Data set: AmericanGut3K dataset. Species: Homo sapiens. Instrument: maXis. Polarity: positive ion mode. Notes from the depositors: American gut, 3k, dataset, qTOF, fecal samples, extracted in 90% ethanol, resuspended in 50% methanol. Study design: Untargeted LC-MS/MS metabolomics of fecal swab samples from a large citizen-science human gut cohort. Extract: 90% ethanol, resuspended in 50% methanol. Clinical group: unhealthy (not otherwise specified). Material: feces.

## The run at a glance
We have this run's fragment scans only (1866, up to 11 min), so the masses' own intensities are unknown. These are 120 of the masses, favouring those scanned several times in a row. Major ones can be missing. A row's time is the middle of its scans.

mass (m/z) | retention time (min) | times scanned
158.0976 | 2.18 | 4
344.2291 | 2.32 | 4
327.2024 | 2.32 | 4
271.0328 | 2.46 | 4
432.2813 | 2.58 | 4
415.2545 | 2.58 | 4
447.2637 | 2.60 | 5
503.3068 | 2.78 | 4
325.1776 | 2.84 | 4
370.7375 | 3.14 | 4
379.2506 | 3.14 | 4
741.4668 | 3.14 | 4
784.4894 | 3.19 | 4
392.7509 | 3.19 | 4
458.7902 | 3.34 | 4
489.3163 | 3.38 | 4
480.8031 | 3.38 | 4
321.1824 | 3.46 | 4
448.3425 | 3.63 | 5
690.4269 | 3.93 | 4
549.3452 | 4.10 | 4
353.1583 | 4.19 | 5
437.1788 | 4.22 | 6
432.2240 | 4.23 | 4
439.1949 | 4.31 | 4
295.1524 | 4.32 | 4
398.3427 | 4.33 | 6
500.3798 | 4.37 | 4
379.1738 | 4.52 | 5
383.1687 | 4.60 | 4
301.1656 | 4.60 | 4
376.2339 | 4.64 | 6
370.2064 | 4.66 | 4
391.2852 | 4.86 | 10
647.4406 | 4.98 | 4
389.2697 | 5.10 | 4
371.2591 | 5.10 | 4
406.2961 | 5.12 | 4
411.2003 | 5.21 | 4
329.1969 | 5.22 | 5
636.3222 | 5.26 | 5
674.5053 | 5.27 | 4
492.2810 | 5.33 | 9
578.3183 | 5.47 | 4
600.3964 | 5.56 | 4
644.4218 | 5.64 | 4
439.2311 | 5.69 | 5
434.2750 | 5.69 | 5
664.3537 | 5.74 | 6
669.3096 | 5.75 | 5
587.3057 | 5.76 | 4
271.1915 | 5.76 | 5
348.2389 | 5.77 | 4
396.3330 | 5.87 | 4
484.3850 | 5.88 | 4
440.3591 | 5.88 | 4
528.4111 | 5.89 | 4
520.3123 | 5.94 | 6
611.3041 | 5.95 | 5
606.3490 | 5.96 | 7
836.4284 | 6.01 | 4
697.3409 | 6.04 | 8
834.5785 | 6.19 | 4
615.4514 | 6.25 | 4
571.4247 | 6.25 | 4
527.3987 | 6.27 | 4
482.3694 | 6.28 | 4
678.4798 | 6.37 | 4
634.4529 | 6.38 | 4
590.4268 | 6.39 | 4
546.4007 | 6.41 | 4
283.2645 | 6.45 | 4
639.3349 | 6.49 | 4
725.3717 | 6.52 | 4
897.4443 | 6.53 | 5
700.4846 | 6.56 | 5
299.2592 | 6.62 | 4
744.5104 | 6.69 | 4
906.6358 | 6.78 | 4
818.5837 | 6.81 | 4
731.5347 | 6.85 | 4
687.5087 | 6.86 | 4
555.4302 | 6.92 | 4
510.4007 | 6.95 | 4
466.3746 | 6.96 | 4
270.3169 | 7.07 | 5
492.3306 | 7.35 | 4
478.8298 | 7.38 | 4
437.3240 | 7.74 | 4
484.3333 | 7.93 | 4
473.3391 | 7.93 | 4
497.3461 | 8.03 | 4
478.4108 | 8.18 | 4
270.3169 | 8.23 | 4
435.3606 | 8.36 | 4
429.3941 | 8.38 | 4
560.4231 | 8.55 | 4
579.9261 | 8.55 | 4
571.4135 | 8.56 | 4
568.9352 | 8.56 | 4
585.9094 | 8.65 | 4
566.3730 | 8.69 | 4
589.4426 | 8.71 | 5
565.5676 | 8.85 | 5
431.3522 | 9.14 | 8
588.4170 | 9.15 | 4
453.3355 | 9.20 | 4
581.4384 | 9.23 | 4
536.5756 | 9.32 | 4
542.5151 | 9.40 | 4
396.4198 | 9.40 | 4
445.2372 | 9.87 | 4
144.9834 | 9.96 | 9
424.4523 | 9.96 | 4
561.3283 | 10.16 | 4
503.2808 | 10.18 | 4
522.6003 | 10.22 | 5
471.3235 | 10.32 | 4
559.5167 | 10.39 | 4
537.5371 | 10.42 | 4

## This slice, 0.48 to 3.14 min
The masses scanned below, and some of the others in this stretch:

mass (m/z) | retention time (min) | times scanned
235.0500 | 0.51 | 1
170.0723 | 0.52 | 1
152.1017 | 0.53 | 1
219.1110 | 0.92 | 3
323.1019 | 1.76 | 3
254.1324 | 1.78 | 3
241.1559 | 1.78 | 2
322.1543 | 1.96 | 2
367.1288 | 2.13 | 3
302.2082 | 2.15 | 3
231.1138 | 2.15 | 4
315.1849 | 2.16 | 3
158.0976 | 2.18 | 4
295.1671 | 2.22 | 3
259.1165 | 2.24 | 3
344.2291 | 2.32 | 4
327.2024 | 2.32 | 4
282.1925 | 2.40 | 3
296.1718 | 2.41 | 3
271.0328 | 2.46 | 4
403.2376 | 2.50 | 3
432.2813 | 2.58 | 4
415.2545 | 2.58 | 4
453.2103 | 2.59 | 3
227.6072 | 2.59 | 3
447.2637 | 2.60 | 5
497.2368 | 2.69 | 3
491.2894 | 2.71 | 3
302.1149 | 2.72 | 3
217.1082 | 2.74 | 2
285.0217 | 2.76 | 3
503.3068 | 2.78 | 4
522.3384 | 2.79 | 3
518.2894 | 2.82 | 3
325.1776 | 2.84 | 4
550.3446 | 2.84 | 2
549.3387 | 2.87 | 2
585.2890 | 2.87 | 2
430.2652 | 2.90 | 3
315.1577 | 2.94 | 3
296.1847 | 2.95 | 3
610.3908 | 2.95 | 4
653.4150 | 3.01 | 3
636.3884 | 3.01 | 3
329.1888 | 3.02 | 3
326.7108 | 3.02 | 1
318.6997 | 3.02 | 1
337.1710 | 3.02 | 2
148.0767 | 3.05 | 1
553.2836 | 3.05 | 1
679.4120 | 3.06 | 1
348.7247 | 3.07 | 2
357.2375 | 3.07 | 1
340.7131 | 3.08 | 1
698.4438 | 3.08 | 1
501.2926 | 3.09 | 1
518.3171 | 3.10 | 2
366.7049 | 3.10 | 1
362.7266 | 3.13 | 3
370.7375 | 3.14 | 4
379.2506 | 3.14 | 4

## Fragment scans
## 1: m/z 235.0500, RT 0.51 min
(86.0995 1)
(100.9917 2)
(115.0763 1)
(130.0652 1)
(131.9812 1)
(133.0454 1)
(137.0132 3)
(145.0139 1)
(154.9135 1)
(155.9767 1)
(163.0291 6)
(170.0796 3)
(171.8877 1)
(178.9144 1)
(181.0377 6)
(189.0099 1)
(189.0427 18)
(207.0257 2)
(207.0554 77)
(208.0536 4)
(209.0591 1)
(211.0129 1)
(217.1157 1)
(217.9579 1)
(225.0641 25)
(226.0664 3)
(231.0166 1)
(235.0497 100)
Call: Reads as metal adduct ion.

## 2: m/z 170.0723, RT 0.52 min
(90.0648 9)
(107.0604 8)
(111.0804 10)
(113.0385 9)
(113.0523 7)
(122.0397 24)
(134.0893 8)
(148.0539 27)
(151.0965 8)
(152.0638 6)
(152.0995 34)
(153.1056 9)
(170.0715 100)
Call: Fragments with one fitting formula: 113.0385 C9H5+.

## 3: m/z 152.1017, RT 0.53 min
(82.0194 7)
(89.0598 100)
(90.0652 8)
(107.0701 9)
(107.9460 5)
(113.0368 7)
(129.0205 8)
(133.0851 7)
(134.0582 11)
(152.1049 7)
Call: Fragments with one fitting formula: 107.0701 C4H11O3+.

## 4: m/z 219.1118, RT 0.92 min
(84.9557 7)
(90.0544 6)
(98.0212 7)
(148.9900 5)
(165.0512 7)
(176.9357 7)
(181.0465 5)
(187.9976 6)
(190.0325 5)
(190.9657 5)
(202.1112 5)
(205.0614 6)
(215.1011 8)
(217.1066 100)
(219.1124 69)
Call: Ion formula probably C12H15N2O2+. A better scan would help confirm this.

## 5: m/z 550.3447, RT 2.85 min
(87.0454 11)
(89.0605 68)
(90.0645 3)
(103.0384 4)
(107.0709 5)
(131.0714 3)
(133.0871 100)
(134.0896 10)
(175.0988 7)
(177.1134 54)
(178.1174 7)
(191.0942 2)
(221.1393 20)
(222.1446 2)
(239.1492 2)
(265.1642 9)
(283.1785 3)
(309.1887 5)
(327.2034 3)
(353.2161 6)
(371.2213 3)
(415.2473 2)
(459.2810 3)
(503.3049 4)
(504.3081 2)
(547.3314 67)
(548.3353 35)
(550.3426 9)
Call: The ion is C23H52NO13+.

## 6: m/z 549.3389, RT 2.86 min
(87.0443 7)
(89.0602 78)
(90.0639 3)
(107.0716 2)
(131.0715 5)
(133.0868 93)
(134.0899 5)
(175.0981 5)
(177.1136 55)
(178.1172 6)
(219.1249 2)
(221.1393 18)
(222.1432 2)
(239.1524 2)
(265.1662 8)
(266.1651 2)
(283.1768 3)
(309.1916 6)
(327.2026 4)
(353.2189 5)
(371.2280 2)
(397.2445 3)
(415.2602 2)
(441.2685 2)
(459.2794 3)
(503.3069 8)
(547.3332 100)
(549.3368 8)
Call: Fragments with one fitting formula: 89.0602 C4H9O2+, 87.0443 C4H7O2+. Possible markers: 89.0602 (polyethylene glycol unit).

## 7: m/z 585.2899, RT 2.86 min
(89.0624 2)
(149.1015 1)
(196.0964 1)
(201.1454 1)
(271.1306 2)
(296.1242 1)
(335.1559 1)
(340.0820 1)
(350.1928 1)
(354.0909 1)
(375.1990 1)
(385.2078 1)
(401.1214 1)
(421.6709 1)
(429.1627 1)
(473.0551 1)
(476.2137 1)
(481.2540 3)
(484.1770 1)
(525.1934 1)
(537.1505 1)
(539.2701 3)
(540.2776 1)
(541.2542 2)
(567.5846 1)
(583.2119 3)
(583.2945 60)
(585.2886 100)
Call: Ion formula probably C24H50KO13+. A better scan would help confirm this.

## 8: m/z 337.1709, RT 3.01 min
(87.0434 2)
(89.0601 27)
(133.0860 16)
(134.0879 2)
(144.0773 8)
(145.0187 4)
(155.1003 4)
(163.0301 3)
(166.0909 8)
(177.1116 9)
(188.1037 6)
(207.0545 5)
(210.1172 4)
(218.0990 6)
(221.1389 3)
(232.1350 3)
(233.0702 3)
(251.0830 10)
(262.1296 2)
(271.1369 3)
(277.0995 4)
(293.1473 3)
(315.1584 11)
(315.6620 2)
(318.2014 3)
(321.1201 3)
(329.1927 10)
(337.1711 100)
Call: Fragments with one fitting formula: 89.0601 C4H9O2+, 87.0434 C4H7O2+. Possible markers: 89.0601 (polyethylene glycol unit).

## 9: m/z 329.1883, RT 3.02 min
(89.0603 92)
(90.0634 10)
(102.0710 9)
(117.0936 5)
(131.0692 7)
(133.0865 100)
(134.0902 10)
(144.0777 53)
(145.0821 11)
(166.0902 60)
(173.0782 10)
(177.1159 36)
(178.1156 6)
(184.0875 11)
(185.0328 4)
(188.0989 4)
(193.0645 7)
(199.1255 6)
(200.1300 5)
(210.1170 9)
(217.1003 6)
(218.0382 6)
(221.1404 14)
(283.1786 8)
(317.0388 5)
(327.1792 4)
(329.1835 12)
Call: Ion formula probably C19H25N2O3+. A better scan would help confirm this.
Fragment ions:
  m/z 131.0692 C6H11O3+
  m/z 184.0875 C13H12O+•
  m/z 217.1003 C17H13+
  m/z 283.1786 C18H23N2O+ (loss of CH2O2)

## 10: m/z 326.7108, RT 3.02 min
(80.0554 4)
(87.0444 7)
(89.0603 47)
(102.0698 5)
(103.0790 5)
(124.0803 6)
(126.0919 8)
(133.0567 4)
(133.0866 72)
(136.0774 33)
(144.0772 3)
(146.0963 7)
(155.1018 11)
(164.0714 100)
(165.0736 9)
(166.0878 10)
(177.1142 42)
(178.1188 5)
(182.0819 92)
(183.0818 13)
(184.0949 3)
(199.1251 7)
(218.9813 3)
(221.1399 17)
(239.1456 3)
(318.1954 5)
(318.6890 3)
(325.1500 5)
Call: Fragments with one fitting formula: 126.0919 C7H12NO+, 89.0603 C4H9O2+, 87.0444 C4H7O2+. Possible markers: 89.0603 (polyethylene glycol unit).

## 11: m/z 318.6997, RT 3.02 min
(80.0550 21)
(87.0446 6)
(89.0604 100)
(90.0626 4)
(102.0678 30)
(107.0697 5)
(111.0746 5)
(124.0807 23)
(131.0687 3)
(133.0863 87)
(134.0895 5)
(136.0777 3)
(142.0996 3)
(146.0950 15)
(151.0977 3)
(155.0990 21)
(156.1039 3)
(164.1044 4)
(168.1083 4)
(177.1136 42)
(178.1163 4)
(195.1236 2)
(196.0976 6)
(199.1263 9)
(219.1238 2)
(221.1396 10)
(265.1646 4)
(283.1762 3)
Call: Fragments with one fitting formula: 89.0604 C4H9O2+, 87.0446 C4H7O2+. Possible markers: 89.0604 (polyethylene glycol unit).

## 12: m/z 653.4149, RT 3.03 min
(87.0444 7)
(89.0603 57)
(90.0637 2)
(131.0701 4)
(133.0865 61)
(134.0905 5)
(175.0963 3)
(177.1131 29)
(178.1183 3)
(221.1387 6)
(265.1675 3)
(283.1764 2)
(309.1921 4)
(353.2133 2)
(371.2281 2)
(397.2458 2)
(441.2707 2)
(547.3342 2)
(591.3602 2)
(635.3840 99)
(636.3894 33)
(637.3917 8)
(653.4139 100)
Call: Fragments with one fitting formula: 89.0603 C4H9O2+, 87.0444 C4H7O2+. Possible markers: 89.0603 (polyethylene glycol unit).

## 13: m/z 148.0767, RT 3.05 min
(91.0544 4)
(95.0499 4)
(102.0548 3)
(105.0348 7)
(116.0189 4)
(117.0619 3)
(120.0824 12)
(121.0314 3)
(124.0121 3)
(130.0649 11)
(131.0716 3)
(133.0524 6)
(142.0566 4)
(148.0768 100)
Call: Ion formula probably C9H10NO+. A better scan would help confirm this.

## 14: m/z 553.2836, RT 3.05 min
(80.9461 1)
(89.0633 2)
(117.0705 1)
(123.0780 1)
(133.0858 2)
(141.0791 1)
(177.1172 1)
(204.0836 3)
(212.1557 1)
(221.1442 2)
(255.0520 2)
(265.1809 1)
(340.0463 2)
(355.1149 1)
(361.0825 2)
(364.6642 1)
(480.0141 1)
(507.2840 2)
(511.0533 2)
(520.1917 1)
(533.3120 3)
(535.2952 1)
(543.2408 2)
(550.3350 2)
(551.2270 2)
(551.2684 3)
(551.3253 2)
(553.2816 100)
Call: The ion is C23H46NaO13+. Another ion of the same compound would help confirm this.

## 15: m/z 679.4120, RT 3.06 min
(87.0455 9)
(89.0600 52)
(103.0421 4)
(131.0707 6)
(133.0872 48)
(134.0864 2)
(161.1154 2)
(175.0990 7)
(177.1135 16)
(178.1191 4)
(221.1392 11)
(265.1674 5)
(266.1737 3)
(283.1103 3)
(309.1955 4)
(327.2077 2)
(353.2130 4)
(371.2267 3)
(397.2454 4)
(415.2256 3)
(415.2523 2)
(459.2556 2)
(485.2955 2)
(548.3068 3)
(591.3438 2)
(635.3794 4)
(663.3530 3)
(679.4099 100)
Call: Ion formula probably C30H63O16+. A better scan would help confirm this.

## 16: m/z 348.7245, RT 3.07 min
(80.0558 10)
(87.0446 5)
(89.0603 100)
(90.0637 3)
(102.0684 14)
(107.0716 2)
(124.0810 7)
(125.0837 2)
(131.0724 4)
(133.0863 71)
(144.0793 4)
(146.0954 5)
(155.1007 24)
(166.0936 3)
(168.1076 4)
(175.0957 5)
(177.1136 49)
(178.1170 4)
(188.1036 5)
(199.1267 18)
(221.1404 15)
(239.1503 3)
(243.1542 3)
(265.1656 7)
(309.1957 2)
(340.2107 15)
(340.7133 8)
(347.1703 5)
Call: Fragments with one fitting formula: 146.0954 C10H12N+, 89.0603 C4H9O2+, 87.0446 C4H7O2+. Possible markers: 89.0603 (polyethylene glycol unit).

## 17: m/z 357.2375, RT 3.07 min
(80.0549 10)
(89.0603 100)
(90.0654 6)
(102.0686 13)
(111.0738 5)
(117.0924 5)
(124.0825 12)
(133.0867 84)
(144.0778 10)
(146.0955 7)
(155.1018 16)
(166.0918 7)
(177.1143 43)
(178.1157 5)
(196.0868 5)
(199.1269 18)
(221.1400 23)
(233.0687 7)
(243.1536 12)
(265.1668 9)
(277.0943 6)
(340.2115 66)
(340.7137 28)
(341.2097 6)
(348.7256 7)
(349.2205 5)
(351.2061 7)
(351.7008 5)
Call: Precursor loses NH3 to 340.2115. Fragments with one fitting formula: 146.0955 C10H12N+, 89.0603 C4H9O2+. Possible markers: 89.0603 (polyethylene glycol unit).

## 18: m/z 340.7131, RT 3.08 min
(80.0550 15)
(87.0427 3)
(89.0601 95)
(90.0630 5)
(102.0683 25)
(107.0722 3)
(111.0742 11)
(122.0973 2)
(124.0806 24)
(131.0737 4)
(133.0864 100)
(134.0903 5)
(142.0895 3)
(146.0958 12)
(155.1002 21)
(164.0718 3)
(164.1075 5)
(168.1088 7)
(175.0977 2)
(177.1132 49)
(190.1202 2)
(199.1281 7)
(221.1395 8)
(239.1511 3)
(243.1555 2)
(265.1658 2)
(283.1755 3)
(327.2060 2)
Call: Fragments with one fitting formula: 89.0601 C4H9O2+. Possible markers: 89.0601 (polyethylene glycol unit).

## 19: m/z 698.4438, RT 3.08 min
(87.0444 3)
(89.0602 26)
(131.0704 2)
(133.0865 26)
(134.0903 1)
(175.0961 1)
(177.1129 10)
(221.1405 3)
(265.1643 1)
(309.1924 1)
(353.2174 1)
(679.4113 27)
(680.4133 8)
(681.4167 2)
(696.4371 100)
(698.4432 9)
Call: [M+NH4]+ of C30H62O16; best candidate, uncertain: HO-PEG15-OH, OCCOCCOCCOCCOCCOCCOCCOCCOCCOCCOCCOCCOCCOCCOCCO. What was isolated is the M+2 isotope of that ion.

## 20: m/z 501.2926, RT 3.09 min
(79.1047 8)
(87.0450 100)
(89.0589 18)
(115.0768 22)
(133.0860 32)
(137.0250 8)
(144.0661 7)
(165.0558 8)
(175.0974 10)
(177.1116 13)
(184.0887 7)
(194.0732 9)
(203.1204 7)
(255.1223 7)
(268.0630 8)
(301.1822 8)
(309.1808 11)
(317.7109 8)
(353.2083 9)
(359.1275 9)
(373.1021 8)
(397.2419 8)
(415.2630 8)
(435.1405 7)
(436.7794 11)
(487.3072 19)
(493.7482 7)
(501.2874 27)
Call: Ion formula probably C22H45O12+. A better scan would help confirm this.

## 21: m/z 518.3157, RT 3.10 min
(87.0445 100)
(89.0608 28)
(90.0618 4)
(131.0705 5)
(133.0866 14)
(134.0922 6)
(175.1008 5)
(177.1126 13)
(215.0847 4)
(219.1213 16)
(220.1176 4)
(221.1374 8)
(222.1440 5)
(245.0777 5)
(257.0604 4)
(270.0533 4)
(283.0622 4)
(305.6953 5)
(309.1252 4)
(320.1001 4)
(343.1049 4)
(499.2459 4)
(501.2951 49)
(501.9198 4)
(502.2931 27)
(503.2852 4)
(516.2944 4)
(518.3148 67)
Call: Ion formula probably C22H48NO12+. A better scan would help confirm this.
Fragment ions:
  m/z 87.0445 C4H7O2+
  m/z 131.0705 C6H11O3+
  m/z 177.1126 C8H17O4+
  m/z 219.1213 C10H19O5+
  m/z 221.1374 C10H21O5+
  m/z 518.3148 precursor

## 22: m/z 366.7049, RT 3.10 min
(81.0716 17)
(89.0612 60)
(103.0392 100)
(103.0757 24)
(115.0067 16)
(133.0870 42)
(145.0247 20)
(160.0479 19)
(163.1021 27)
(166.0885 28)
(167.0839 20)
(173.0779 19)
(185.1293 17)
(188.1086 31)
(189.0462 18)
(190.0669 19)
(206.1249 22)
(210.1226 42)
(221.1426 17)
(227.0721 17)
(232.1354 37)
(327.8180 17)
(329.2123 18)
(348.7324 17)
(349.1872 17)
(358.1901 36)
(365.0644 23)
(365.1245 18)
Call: Fragments with one fitting formula: 103.0757 C5H11O2+, 103.0392 C4H7O3+.

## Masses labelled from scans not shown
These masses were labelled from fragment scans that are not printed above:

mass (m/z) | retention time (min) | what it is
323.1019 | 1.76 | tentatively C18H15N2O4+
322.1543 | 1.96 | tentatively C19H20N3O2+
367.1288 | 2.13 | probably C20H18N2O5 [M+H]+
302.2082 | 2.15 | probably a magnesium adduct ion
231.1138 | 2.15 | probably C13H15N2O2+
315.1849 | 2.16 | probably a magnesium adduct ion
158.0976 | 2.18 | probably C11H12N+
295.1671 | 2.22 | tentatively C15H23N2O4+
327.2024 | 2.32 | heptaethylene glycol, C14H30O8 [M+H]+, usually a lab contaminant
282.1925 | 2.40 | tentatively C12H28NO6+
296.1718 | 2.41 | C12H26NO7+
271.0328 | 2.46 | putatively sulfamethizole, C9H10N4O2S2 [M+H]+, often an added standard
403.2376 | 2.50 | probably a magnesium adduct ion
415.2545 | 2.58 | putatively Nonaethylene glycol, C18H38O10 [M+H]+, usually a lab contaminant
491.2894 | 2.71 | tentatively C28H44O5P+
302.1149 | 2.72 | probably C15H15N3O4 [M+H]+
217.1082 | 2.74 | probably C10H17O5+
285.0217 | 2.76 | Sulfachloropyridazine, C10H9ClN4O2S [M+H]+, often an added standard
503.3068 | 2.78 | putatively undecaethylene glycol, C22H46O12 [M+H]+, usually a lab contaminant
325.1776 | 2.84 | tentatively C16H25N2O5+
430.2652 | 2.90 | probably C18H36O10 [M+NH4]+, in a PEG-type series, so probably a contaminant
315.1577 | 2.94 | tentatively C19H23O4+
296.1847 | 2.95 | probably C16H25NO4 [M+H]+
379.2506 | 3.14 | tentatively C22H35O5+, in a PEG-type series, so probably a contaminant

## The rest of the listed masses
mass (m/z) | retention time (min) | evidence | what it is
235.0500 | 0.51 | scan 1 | probably a metal adduct ion
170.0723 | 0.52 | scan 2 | unknown
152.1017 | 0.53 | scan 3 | unknown
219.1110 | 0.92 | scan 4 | tentatively C12H15N2O2+
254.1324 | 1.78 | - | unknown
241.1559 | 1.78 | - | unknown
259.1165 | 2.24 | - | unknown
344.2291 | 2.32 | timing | probably [M+NH4]+ of the molecule that gives 327.2024 (heptaethylene glycol), usually a lab contaminant
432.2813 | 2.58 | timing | probably [M+NH4]+ of the molecule that gives 415.2545 (putatively Nonaethylene glycol), usually a lab contaminant
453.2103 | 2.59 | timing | probably [M+K]+ of the molecule that gives 415.2545 (putatively Nonaethylene glycol), usually a lab contaminant
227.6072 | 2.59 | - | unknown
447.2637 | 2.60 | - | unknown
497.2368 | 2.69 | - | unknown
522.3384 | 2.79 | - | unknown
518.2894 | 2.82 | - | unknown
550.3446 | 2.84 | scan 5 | probably C23H52NO13+
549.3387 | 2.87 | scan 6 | unknown
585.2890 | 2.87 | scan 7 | tentatively C24H50KO13+
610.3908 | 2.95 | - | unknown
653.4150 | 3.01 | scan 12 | unknown
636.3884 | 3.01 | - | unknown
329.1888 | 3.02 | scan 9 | tentatively C19H25N2O3+
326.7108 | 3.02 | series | likely a PEG-type polymer or detergent, in a series 44.026 Da apart in neutral mass
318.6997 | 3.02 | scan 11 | unknown
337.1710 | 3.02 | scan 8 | unknown
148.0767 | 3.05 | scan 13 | tentatively C9H10NO+
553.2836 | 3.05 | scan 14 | probably C23H46NaO13+
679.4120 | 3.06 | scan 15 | tentatively C30H63O16+
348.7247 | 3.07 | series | likely a PEG-type polymer or detergent, in a series 44.026 Da apart in neutral mass
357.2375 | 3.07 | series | likely a PEG-type polymer or detergent, in a series 44.026 Da apart in neutral mass
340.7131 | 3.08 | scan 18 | unknown
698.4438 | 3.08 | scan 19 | perhaps an isotope peak of C30H66NO16+
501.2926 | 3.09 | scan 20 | tentatively C22H45O12+
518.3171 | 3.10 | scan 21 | tentatively C22H48NO12+, in a PEG-type series, so probably a contaminant
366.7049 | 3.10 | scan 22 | unknown
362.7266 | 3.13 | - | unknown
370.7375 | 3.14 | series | likely a PEG-type polymer or detergent, in a series 44.026 Da apart in neutral mass

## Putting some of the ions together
- At 2.32 min, 2 masses probably come from one molecule, heptaethylene glycol (C14H30O8), usually a lab contaminant: 327.2024 [M+H]+ and 344.2291 [M+NH4]+.
- At 2.58 min, 3 masses probably come from one molecule, putatively Nonaethylene glycol (C18H38O10), usually a lab contaminant: 415.2545 [M+H]+, 432.2813 [M+NH4]+ and 453.2103 [M+K]+.